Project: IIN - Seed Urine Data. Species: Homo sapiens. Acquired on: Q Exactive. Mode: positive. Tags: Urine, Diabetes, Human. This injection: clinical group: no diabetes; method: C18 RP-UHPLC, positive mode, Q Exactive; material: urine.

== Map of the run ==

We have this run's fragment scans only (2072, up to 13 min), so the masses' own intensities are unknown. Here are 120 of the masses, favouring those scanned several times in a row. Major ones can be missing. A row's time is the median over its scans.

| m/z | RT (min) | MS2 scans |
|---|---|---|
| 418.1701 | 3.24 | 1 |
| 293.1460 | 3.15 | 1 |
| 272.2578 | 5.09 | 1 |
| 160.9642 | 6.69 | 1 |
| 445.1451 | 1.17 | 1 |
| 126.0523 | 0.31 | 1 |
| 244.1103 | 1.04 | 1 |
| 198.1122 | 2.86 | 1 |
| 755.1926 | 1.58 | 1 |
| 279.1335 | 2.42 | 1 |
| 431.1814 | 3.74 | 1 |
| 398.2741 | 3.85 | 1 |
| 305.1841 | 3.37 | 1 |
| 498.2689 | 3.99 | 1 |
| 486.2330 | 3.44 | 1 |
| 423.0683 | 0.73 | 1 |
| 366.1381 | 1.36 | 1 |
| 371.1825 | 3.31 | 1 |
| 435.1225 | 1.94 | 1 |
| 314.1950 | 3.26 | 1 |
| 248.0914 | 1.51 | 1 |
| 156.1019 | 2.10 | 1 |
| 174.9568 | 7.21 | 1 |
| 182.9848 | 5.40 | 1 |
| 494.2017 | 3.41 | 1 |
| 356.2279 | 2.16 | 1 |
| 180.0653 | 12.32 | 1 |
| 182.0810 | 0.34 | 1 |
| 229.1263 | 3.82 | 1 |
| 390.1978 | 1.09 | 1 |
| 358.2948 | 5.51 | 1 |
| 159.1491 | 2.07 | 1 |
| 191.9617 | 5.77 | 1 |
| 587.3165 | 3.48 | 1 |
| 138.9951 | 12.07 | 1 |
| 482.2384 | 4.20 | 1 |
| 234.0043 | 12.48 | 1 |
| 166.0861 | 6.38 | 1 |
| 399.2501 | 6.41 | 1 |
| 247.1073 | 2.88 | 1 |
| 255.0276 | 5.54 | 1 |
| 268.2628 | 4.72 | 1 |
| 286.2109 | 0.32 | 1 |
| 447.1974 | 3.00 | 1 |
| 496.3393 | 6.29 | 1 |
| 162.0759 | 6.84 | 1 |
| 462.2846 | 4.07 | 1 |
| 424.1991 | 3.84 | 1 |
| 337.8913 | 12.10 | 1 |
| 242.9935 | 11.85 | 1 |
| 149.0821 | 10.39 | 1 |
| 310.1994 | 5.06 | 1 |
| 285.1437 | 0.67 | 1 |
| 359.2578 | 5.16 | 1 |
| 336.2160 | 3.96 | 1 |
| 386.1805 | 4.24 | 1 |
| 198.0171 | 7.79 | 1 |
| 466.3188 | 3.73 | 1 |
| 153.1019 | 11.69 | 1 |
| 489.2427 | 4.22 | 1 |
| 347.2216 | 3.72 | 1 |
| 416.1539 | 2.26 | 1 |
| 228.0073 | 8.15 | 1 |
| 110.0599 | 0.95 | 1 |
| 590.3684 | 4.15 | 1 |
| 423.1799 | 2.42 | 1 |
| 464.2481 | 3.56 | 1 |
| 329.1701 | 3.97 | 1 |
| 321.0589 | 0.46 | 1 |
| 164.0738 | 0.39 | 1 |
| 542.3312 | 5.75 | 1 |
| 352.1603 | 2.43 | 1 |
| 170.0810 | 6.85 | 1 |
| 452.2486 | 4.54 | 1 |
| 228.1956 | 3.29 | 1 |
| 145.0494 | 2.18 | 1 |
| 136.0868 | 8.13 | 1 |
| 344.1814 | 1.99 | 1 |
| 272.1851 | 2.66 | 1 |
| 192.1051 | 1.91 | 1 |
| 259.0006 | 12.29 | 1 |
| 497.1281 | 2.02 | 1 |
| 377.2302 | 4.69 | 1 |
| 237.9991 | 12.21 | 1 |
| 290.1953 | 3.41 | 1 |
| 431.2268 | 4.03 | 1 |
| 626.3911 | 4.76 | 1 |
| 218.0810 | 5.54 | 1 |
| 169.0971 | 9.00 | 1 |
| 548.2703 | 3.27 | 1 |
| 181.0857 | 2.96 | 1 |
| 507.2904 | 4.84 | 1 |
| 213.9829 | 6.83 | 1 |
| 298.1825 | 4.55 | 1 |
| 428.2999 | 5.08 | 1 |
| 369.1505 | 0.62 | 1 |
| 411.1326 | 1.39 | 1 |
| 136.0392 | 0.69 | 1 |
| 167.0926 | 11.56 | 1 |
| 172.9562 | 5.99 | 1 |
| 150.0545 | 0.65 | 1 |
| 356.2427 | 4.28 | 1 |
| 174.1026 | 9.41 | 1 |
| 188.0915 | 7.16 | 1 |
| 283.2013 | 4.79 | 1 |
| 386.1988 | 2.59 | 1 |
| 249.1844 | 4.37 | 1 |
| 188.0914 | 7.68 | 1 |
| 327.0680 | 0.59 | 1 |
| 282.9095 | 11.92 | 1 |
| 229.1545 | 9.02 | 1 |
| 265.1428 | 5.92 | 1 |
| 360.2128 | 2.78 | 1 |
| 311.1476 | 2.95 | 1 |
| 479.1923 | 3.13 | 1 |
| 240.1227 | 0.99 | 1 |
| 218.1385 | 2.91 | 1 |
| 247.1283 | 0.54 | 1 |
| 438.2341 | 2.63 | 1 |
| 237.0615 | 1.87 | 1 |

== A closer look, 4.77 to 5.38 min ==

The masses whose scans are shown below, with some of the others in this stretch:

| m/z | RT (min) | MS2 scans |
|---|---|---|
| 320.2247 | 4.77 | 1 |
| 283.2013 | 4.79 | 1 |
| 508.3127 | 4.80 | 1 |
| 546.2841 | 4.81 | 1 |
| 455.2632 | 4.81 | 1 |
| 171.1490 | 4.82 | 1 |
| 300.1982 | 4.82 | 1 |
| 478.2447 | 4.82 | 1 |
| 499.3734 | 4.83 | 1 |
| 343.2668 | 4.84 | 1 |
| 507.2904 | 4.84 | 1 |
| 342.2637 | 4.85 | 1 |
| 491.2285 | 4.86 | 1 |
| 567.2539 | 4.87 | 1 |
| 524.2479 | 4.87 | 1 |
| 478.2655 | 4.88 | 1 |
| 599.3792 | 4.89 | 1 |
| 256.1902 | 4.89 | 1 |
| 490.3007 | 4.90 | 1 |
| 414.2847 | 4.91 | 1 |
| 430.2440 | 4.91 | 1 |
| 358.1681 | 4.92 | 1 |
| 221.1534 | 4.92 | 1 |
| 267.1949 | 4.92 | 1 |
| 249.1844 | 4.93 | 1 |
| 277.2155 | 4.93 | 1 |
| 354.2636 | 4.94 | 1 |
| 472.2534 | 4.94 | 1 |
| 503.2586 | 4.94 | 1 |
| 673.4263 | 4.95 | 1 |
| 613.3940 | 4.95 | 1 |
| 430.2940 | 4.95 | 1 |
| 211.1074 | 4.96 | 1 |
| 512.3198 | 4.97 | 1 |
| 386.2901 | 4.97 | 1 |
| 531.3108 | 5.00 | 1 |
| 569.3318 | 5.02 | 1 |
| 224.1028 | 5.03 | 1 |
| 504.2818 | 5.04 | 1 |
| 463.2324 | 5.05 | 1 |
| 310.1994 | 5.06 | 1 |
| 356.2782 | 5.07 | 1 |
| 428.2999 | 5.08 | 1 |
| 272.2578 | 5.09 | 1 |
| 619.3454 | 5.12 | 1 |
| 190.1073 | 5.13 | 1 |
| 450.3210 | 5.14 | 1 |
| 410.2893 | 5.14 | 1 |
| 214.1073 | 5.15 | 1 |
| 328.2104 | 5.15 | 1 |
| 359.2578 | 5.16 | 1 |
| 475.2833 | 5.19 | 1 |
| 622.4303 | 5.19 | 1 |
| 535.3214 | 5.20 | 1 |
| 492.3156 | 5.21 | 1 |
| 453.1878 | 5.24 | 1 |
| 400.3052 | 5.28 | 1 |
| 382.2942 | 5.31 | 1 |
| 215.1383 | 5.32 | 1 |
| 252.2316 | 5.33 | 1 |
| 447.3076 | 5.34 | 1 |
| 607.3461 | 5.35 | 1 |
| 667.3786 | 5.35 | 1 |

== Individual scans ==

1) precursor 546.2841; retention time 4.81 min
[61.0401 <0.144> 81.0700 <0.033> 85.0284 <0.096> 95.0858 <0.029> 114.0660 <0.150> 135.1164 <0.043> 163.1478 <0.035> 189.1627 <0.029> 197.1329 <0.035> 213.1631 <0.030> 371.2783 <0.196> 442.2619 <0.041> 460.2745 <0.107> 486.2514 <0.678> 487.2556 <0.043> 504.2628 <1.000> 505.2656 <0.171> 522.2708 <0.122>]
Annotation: Low-mass fragments fit 114.0660 C4H8N3O+, 85.0284 C4H5O2+. Candidate ion formulas, none certain: C25H44N3O8S+, score 0.13.

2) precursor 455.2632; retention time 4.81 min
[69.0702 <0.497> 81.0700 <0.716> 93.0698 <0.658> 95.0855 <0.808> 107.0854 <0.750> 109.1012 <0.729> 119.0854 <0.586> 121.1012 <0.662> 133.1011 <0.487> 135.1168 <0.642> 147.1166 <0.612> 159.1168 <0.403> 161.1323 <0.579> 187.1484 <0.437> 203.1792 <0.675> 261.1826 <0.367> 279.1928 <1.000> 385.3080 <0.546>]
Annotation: Low-mass fragments fit 161.1323 C12H17+, 159.1168 C12H15+, 147.1166 C11H15+, 135.1168 C10H15+, 133.1011 C10H13+, 121.1012 C9H13+, 119.0854 C9H11+, 109.1012 C8H13+, 107.0854 C8H11+, 95.0855 C7H11+, 93.0698 C7H9+, 81.0700 C6H9+, 69.0702 C5H9+.

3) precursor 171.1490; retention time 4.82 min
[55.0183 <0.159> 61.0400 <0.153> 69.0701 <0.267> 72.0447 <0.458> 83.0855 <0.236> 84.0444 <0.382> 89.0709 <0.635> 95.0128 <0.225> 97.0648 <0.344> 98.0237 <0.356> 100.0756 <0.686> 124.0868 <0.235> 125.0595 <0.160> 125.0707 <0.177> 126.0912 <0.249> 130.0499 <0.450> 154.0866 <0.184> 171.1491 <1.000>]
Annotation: Ion C9H19N2O+, likely [M+H]+ of C9H18N2O; structure open.
Peaks: 171.1491: precursor; 126.0912: C7H12NO+ loss of C2H7N; 100.0756: C5H10NO+ loss of C4H9N; 97.0648: C6H9O+ loss of C3H10N2; 89.0709: C3H9N2O+ loss of C6H10; 84.0444: C4H6NO+ loss of C5H13N; 83.0855: C6H11+ loss of C3H8N2O; 72.0447: C3H6NO+ loss of C6H13N; 69.0701: C5H9+; 55.0183: C3H3O+

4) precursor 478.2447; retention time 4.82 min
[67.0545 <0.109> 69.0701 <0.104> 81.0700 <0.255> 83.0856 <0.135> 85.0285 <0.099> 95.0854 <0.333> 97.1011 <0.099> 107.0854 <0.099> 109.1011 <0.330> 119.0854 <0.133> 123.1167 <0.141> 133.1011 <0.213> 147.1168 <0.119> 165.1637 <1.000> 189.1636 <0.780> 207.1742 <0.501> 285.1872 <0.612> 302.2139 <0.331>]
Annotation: Losses from the precursor: C6H8O6 to 302.2139. Low-mass fragments fit 165.1637 C12H21+, 147.1168 C11H15+, 133.1011 C10H13+, 123.1167 C9H15+, 119.0854 C9H11+, 109.1011 C8H13+, 107.0854 C8H11+, 97.1011 C7H13+, 95.0854 C7H11+, 85.0285 C4H5O2+, 83.0856 C6H11+, 81.0700 C6H9+, 69.0701 C5H9+, 67.0545 C5H7+.

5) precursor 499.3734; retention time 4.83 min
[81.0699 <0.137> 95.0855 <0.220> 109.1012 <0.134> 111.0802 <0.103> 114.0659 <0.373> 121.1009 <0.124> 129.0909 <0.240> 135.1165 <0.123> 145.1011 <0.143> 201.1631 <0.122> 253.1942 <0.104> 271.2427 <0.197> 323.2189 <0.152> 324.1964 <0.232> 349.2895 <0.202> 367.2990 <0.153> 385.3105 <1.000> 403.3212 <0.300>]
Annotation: Low-mass fragments fit 145.1011 C11H13+, 135.1165 C10H15+, 129.0909 C7H13O2+, 121.1009 C9H13+, 114.0659 C4H8N3O+, 109.1012 C8H13+, 95.0855 C7H11+, 81.0699 C6H9+.

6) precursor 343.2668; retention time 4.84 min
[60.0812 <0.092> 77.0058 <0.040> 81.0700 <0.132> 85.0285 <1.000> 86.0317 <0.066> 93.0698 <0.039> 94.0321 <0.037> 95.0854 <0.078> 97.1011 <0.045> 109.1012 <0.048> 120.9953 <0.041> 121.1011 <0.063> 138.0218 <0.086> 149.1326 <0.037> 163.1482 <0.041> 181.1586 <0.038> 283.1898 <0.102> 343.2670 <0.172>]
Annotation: Tentative composition C19H36NO4+. What was isolated is the M+1 isotope of that ion.

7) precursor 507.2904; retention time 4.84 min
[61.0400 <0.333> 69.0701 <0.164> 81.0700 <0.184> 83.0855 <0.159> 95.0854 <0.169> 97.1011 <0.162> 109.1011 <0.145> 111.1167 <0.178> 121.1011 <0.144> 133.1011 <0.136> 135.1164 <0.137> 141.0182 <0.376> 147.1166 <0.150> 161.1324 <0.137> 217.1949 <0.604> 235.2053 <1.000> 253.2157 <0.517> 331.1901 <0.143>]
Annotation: Low-mass fragments fit 161.1324 C12H17+, 147.1166 C11H15+, 135.1164 C10H15+, 133.1011 C10H13+, 121.1011 C9H13+, 111.1167 C8H15+, 109.1011 C8H13+, 97.1011 C7H13+, 95.0854 C7H11+, 83.0855 C6H11+, 81.0700 C6H9+, 69.0701 C5H9+. Candidate ion formulas, none certain: C23H43N2O10+, score 0.48.

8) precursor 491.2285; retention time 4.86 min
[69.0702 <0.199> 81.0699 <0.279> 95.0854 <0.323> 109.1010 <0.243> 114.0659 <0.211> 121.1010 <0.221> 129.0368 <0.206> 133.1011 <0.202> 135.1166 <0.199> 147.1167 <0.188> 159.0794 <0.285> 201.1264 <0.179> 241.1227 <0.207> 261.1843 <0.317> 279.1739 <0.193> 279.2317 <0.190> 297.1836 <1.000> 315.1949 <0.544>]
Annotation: Ion C26H35O9+, likely [M+H]+ of C26H34O9; structure open.
Ranked candidates for C26H34O9 [M+H]+: 4-Ketoretinoic acid glucuronide, CC(C=CC1=C(C)C(=O)CCC1(C)C)=CC=CC(C)=CC(=O)OC1OC(C(=O)O)C(O)C(O)C1O: 33%; 4-Oxo-9-cis-retinoyl-beta-glucuronide, CC(C=CC1=C(C)CCC(=O)C1(C)C)=CC=CC(C)=CC(=O)OC1OC(C(=O)O)C(O)C(O)C1O: 11%; none of these: 56%
Peaks: 315.1949: C20H27O3+; 297.1836: C20H25O2+; 279.2317: C18H31O2+; 279.1739: C20H23O+; 261.1843: C17H25O2+; 241.1227: C16H17O2+; 201.1264: C14H17O+; 159.0794: C11H11O+; 147.1167: C11H15+; 135.1166: C10H15+; 133.1011: C10H13+; 121.1010: C9H13+; 109.1010: C8H13+; 95.0854: C7H11+; 81.0699: C6H9+; 69.0702: C5H9+

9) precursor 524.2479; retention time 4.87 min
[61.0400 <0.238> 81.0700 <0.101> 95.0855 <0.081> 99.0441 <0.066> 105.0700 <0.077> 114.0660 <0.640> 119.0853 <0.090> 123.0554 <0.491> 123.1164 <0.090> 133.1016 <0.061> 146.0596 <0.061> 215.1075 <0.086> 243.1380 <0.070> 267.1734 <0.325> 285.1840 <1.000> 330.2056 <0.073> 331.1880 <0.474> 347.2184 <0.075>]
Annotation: Tentative composition C26H38NO10+. This scan alone may not settle the call.

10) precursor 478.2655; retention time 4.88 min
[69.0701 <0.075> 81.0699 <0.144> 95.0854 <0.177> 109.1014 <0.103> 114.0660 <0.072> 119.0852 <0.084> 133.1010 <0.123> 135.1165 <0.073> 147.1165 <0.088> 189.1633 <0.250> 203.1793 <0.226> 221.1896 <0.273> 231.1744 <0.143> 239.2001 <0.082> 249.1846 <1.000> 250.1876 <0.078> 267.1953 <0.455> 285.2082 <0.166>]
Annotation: Ion C22H40NO10+, likely [M+NH4]+ of C22H36O10; structure open.
Peaks: 285.2082: C19H27NO+•; 267.1953: C16H27O3+; 249.1846: C16H25O2+; 239.2001: C15H27O2+; 231.1744: C16H23O+; 221.1896: C15H25O+; 203.1793: C15H23+; 189.1633: C14H21+; 147.1165: C11H15+; 135.1165: C10H15+; 133.1010: C10H13+; 119.0852: C9H11+; 109.1014: C8H13+; 95.0854: C7H11+; 81.0699: C6H9+; 69.0701: C5H9+

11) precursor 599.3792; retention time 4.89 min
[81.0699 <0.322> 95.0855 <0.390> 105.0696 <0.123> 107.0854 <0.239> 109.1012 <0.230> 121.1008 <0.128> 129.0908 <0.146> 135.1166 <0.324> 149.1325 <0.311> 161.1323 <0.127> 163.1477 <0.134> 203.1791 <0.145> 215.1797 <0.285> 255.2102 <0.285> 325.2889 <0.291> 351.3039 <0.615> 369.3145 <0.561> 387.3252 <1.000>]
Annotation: Ion C32H55O10+, likely [M+H]+ of C32H54O10; structure open. Class: Steroids and steroid derivatives.
Peaks: 387.3252: C26H43O2+; 369.3145: C26H41O+; 325.2889: C24H37+; 255.2102: C19H27+; 215.1797: C16H23+; 203.1791: C15H23+; 163.1477: C12H19+; 161.1323: C12H17+; 149.1325: C11H17+; 135.1166: C10H15+; 129.0908: C7H13O2+; 121.1008: C9H13+; 109.1012: C8H13+; 107.0854: C8H11+; 105.0696: C8H9+; 95.0855: C7H11+; 81.0699: C6H9+

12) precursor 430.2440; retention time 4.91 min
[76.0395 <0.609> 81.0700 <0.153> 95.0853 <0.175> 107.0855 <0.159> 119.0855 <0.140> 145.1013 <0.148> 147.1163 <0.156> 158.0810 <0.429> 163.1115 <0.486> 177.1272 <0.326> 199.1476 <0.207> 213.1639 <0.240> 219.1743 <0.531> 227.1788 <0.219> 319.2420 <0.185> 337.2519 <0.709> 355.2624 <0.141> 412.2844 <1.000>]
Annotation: Ion formula C21H36NO8+; adduct and structure open.
Peaks: 227.1788: C17H23+; 219.1743: C15H23O+; 213.1639: C16H21+; 199.1476: C15H19+; 177.1272: C12H17O+; 163.1115: C11H15O+; 158.0810: C7H12NO3+; 147.1163: C11H15+; 145.1013: C11H13+; 119.0855: C9H11+; 107.0855: C8H11+; 95.0853: C7H11+; 81.0700: C6H9+

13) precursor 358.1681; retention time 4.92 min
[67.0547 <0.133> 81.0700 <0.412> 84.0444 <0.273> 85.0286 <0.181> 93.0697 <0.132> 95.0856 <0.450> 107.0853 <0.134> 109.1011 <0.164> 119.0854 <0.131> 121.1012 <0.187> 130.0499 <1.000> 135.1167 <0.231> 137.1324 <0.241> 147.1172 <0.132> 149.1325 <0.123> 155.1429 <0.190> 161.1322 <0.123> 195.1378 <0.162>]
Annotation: Candidate ion formulas, none certain: C17H28NO5S+, score 0.84. If C17H28NO5S+: assigned product ions: 195.1378 C12H19O2+, 161.1322 C12H17+, 155.1429 C10H19O+, 149.1325 C11H17+, 147.1172 C11H15+, 137.1324 C10H17+, 135.1167 C10H15+, 130.0499 C5H8NO3+, 121.1012 C9H13+, 119.0854 C9H11+, 109.1011 C8H13+, 107.0853 C8H11+, 95.0856 C7H11+, 93.0697 C7H9+, 85.0286 C4H5O2+, 84.0444 C4H6NO+, 81.0700 C6H9+, 67.0547 C5H7+.

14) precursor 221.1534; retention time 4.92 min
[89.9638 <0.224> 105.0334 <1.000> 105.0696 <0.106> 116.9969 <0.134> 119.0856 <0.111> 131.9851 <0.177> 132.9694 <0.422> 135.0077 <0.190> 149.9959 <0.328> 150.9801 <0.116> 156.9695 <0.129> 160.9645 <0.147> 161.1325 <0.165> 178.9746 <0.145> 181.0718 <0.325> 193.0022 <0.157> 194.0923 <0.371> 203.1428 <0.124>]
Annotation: Losses from the precursor: H2O to 203.1428, C2H4O2 to 161.1325. Low-mass fragments fit 161.1325 C12H17+, 119.0856 C9H11+, 105.0696 C8H9+.

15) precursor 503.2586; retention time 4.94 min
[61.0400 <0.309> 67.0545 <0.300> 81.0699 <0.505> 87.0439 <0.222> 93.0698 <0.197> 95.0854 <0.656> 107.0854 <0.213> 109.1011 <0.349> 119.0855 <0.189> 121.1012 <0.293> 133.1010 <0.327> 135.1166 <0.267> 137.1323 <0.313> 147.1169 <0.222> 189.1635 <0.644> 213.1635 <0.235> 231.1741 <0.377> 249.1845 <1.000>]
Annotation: Low-mass fragments fit 147.1169 C11H15+, 137.1323 C10H17+, 135.1166 C10H15+, 133.1010 C10H13+, 121.1012 C9H13+, 119.0855 C9H11+, 109.1011 C8H13+, 107.0854 C8H11+, 95.0854 C7H11+, 93.0698 C7H9+, 87.0439 C4H7O2+, 81.0699 C6H9+, 67.0545 C5H7+. Candidate ion formulas, none certain: C23H39N2O10+, score 0.40.

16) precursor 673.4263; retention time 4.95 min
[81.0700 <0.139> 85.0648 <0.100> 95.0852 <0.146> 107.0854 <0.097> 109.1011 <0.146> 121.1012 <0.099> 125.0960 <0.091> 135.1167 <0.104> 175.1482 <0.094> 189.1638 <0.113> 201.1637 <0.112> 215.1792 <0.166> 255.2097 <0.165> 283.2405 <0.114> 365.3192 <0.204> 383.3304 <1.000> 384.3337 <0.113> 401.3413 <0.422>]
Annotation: Low-mass fragments fit 135.1167 C10H15+, 125.0960 C8H13O+, 121.1012 C9H13+, 109.1011 C8H13+, 107.0854 C8H11+, 95.0852 C7H11+, 85.0648 C5H9O+, 81.0700 C6H9+. Candidate ion formulas, none certain: C34H61N2O11+, score 0.13.

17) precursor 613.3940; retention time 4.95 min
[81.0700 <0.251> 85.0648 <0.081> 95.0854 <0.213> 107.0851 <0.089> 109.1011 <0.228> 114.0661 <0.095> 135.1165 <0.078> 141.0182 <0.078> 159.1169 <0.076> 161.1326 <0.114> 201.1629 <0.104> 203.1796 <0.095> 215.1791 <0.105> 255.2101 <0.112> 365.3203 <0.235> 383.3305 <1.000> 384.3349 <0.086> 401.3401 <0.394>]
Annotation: Ion C33H57O10+, likely [M+H]+ of C33H56O10; structure open. Class: Steroids and steroid derivatives.
Peaks: 401.3401: C27H45O2+; 383.3305: C27H43O+; 255.2101: C19H27+; 215.1791: C16H23+; 203.1796: C15H23+; 201.1629: C15H21+; 161.1326: C12H17+; 159.1169: C12H15+; 141.0182: C6H5O4+; 135.1165: C10H15+; 109.1011: C8H13+; 107.0851: C8H11+; 95.0854: C7H11+; 85.0648: C5H9O+; 81.0700: C6H9+

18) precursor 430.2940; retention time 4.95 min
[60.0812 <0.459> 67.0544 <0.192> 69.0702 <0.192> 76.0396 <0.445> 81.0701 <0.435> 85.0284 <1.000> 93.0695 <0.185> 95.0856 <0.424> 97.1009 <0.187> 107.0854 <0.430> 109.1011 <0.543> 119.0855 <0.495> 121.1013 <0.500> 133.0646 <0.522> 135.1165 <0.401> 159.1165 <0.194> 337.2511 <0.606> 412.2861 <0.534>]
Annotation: Ion formula C26H40NO4+; adduct and structure open. This scan alone may not settle the call.
Peaks: 412.2861: C26H38NO3+ loss of H2O; 337.2511: C24H33O+ loss of C2H7NO3; 159.1165: C12H15+; 135.1165: C10H15+; 133.0646: C9H9O+; 121.1013: C9H13+; 119.0855: C9H11+; 109.1011: C8H13+; 107.0854: C8H11+; 97.1009: C7H13+; 95.0856: C7H11+; 93.0695: C7H9+; 85.0284: C4H5O2+; 81.0701: C6H9+; 76.0396: C2H6NO2+; 69.0702: C5H9+; 67.0544: C5H7+; 60.0812: C3H10N+

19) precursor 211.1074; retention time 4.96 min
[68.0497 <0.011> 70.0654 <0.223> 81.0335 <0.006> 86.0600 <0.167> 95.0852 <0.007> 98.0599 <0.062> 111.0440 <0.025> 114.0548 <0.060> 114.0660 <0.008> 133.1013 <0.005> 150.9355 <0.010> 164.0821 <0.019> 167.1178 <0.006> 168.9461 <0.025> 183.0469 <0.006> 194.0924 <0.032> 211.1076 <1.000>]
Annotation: [M+H]+ of C10H14N2O3; a weak lead is Cyclic-Pro-hyp, O=C1C2CC(O)CN2C(=O)C2CCCN12 or something close to it. Class: Carboxylic acids and derivatives.
Peaks: 211.1076: precursor; 114.0548: C5H8NO2+ loss of C5H7NO; 111.0440: C6H7O2+; 98.0599: C5H8NO+; 86.0600: C4H8NO+; 70.0654: C4H8N+; 68.0497: C4H6N+

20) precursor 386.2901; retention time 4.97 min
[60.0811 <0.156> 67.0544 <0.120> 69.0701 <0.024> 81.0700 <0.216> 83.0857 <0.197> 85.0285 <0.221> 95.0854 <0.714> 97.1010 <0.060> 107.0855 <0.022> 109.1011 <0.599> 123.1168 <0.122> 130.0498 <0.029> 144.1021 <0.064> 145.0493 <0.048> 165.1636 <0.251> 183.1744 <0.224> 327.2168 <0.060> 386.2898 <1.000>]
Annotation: Ion C21H40NO5+, likely [M+H]+ of C21H39NO5; structure open.
Peaks: 386.2898: precursor; 327.2168: C18H31O5+ loss of C3H9N; 183.1744: C12H23O+; 165.1636: C12H21+; 145.0493: C6H9O4+; 144.1021: C7H14NO2+; 123.1168: C9H15+; 109.1011: C8H13+; 97.1010: C7H13+; 95.0854: C7H11+; 85.0285: C4H5O2+; 83.0857: C6H11+; 81.0700: C6H9+; 67.0544: C5H7+; 60.0811: C3H10N+

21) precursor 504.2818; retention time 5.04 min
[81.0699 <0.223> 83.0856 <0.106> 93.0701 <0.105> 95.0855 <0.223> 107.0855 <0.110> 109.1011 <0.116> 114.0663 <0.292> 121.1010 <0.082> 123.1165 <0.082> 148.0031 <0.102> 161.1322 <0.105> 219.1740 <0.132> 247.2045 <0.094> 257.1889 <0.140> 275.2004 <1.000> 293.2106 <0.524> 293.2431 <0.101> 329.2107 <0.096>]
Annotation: Ion C24H42NO10+, likely [M+NH4]+ of C24H38O10; structure open.
Peaks: 329.2107: C21H29O3+; 293.2106: C18H29O3+; 275.2004: C18H27O2+; 257.1889: C18H25O+; 247.2045: C17H27O+; 219.1740: C15H23O+; 161.1322: C12H17+; 123.1165: C9H15+; 121.1010: C9H13+; 109.1011: C8H13+; 107.0855: C8H11+; 95.0855: C7H11+; 93.0701: C7H9+; 83.0856: C6H11+; 81.0699: C6H9+

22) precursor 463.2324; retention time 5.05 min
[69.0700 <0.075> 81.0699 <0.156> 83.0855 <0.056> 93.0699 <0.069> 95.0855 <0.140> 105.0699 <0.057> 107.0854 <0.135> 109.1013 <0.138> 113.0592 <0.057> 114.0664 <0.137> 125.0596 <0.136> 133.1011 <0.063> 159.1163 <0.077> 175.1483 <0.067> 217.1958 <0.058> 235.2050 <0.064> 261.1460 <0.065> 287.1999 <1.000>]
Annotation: Tentative composition C25H35O8+.
Peaks: 287.1999: C19H27O2+; 235.2050: C16H27O+; 217.1958: C16H25+; 175.1483: C13H19+; 159.1163: C12H15+; 133.1011: C10H13+; 125.0596: C7H9O2+; 113.0592: C6H9O2+; 109.1013: C8H13+; 107.0854: C8H11+; 105.0699: C8H9+; 95.0855: C7H11+; 93.0699: C7H9+; 83.0855: C6H11+; 81.0699: C6H9+; 69.0700: C5H9+

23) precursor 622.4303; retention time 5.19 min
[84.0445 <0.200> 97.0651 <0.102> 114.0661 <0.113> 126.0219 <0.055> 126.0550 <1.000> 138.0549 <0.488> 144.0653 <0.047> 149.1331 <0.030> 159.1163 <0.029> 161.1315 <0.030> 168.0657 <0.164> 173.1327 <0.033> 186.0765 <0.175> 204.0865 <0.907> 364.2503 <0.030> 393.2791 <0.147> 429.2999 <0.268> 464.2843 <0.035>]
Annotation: Ion C35H60NO8+, likely [M+H]+ of C35H59NO8; structure open.
Peaks: 429.2999: C27H41O4+; 204.0865: C8H14NO5+; 186.0765: C8H12NO4+; 168.0657: C8H10NO3+; 144.0653: C6H10NO3+; 138.0549: C7H8NO2+; 126.0550: C6H8NO2+; 97.0651: C6H9O+; 84.0445: C4H6NO+

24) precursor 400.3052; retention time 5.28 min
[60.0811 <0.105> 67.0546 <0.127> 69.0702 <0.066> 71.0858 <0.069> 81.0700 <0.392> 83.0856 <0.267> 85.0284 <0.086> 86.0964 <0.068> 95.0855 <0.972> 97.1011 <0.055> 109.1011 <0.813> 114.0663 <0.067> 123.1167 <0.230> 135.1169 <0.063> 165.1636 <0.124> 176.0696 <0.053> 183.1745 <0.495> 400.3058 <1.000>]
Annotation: Tentative composition C22H42NO5+.
Peaks: 400.3058: precursor; 183.1745: C12H23O+; 176.0696: C10H10NO2+; 165.1636: C12H21+; 135.1169: C10H15+; 123.1167: C9H15+; 109.1011: C8H13+; 97.1011: C7H13+; 95.0855: C7H11+; 86.0964: C5H12N+; 85.0284: C4H5O2+; 83.0856: C6H11+; 81.0700: C6H9+; 71.0858: C5H11+; 69.0702: C5H9+; 67.0546: C5H7+; 60.0811: C3H10N+

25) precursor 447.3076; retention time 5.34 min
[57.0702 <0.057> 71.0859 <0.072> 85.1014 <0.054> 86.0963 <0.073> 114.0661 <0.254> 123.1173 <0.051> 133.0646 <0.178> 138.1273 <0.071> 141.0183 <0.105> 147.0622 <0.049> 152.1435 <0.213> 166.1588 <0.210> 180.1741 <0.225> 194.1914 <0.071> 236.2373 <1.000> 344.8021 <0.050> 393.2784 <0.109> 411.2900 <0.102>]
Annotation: Tentative composition C27H43O5+. This scan alone may not settle the call. Much of the strong signal is not assigned to this ion.

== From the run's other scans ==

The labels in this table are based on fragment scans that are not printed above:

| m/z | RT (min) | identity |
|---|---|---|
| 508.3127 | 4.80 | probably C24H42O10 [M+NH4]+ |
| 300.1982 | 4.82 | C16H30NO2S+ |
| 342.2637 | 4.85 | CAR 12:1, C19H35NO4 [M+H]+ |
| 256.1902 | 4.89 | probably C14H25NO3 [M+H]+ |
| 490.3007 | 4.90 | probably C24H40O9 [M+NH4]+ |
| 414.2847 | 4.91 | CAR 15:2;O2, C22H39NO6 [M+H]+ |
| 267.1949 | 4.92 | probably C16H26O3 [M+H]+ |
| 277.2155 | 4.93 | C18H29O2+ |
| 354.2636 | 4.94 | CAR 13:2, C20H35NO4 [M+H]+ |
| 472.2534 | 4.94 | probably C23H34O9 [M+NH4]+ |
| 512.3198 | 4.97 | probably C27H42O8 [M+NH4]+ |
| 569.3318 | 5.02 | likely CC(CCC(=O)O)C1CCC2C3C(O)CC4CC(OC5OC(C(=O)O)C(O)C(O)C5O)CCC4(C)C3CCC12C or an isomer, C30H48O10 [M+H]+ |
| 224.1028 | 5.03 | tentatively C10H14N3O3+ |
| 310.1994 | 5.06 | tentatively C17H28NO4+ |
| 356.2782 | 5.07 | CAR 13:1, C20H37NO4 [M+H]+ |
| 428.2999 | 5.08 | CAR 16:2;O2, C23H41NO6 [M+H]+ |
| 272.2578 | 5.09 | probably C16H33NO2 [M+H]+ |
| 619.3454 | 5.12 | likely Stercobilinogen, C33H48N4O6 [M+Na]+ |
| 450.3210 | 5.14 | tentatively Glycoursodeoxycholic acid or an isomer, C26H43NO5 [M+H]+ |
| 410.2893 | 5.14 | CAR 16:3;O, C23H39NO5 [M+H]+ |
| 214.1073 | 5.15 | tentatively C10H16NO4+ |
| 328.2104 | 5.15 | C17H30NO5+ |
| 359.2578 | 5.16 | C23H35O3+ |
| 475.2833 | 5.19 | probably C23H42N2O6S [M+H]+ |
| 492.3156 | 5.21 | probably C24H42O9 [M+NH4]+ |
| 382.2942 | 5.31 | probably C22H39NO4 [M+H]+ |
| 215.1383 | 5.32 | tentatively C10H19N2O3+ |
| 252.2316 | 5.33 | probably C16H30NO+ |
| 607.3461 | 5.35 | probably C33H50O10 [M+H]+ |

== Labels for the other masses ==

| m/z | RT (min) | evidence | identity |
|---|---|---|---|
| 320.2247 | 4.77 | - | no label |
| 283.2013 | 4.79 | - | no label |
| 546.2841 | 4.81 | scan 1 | no label |
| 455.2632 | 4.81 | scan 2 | no label |
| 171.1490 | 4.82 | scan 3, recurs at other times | probably C9H18N2O [M+H]+ (perhaps background, or a peak's tail) |
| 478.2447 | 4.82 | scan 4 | no label |
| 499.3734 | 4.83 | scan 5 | no label |
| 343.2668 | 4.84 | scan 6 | perhaps an isotope peak of C19H36NO4+ |
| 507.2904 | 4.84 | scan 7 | no label |
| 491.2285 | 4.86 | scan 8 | probably C26H34O9 [M+H]+ |
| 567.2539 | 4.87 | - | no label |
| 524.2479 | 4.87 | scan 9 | tentatively C26H38NO10+ |
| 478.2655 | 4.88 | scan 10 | probably C22H36O10 [M+NH4]+ |
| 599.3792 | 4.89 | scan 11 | probably C32H54O10 [M+H]+ |
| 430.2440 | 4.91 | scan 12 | C21H36NO8+ |
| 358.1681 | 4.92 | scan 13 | no label |
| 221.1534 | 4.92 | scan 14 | no label |
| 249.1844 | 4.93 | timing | probably [M+H-H2O]+ of the molecule that gives 267.1949 (C16H26O3) |
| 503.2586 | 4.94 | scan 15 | no label |
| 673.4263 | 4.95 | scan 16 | no label |
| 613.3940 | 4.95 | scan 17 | probably C33H56O10 [M+H]+ |
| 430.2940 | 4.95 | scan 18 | probably C26H40NO4+ |
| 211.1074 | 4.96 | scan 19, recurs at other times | tentatively Cyclic-Pro-hyp or an isomer, C10H14N2O3 [M+H]+ (perhaps background, or a peak's tail) |
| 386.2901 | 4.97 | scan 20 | probably C21H39NO5 [M+H]+ |
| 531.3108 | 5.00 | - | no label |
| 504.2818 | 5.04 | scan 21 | probably C24H38O10 [M+NH4]+ |
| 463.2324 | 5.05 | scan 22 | tentatively C25H35O8+ |
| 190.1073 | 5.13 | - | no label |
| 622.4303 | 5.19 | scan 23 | probably C35H59NO8 [M+H]+ |
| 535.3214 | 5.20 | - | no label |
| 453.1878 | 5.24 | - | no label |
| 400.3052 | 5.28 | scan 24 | tentatively C22H42NO5+ |
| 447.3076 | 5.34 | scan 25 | tentatively C27H43O5+ (the spectrum may be mixed) |
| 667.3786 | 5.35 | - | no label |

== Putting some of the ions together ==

- At 4.92 min, 2 masses probably come from one molecule, C16H26O3: 267.1949 [M+H]+ and 249.1844 [M+H-H2O]+.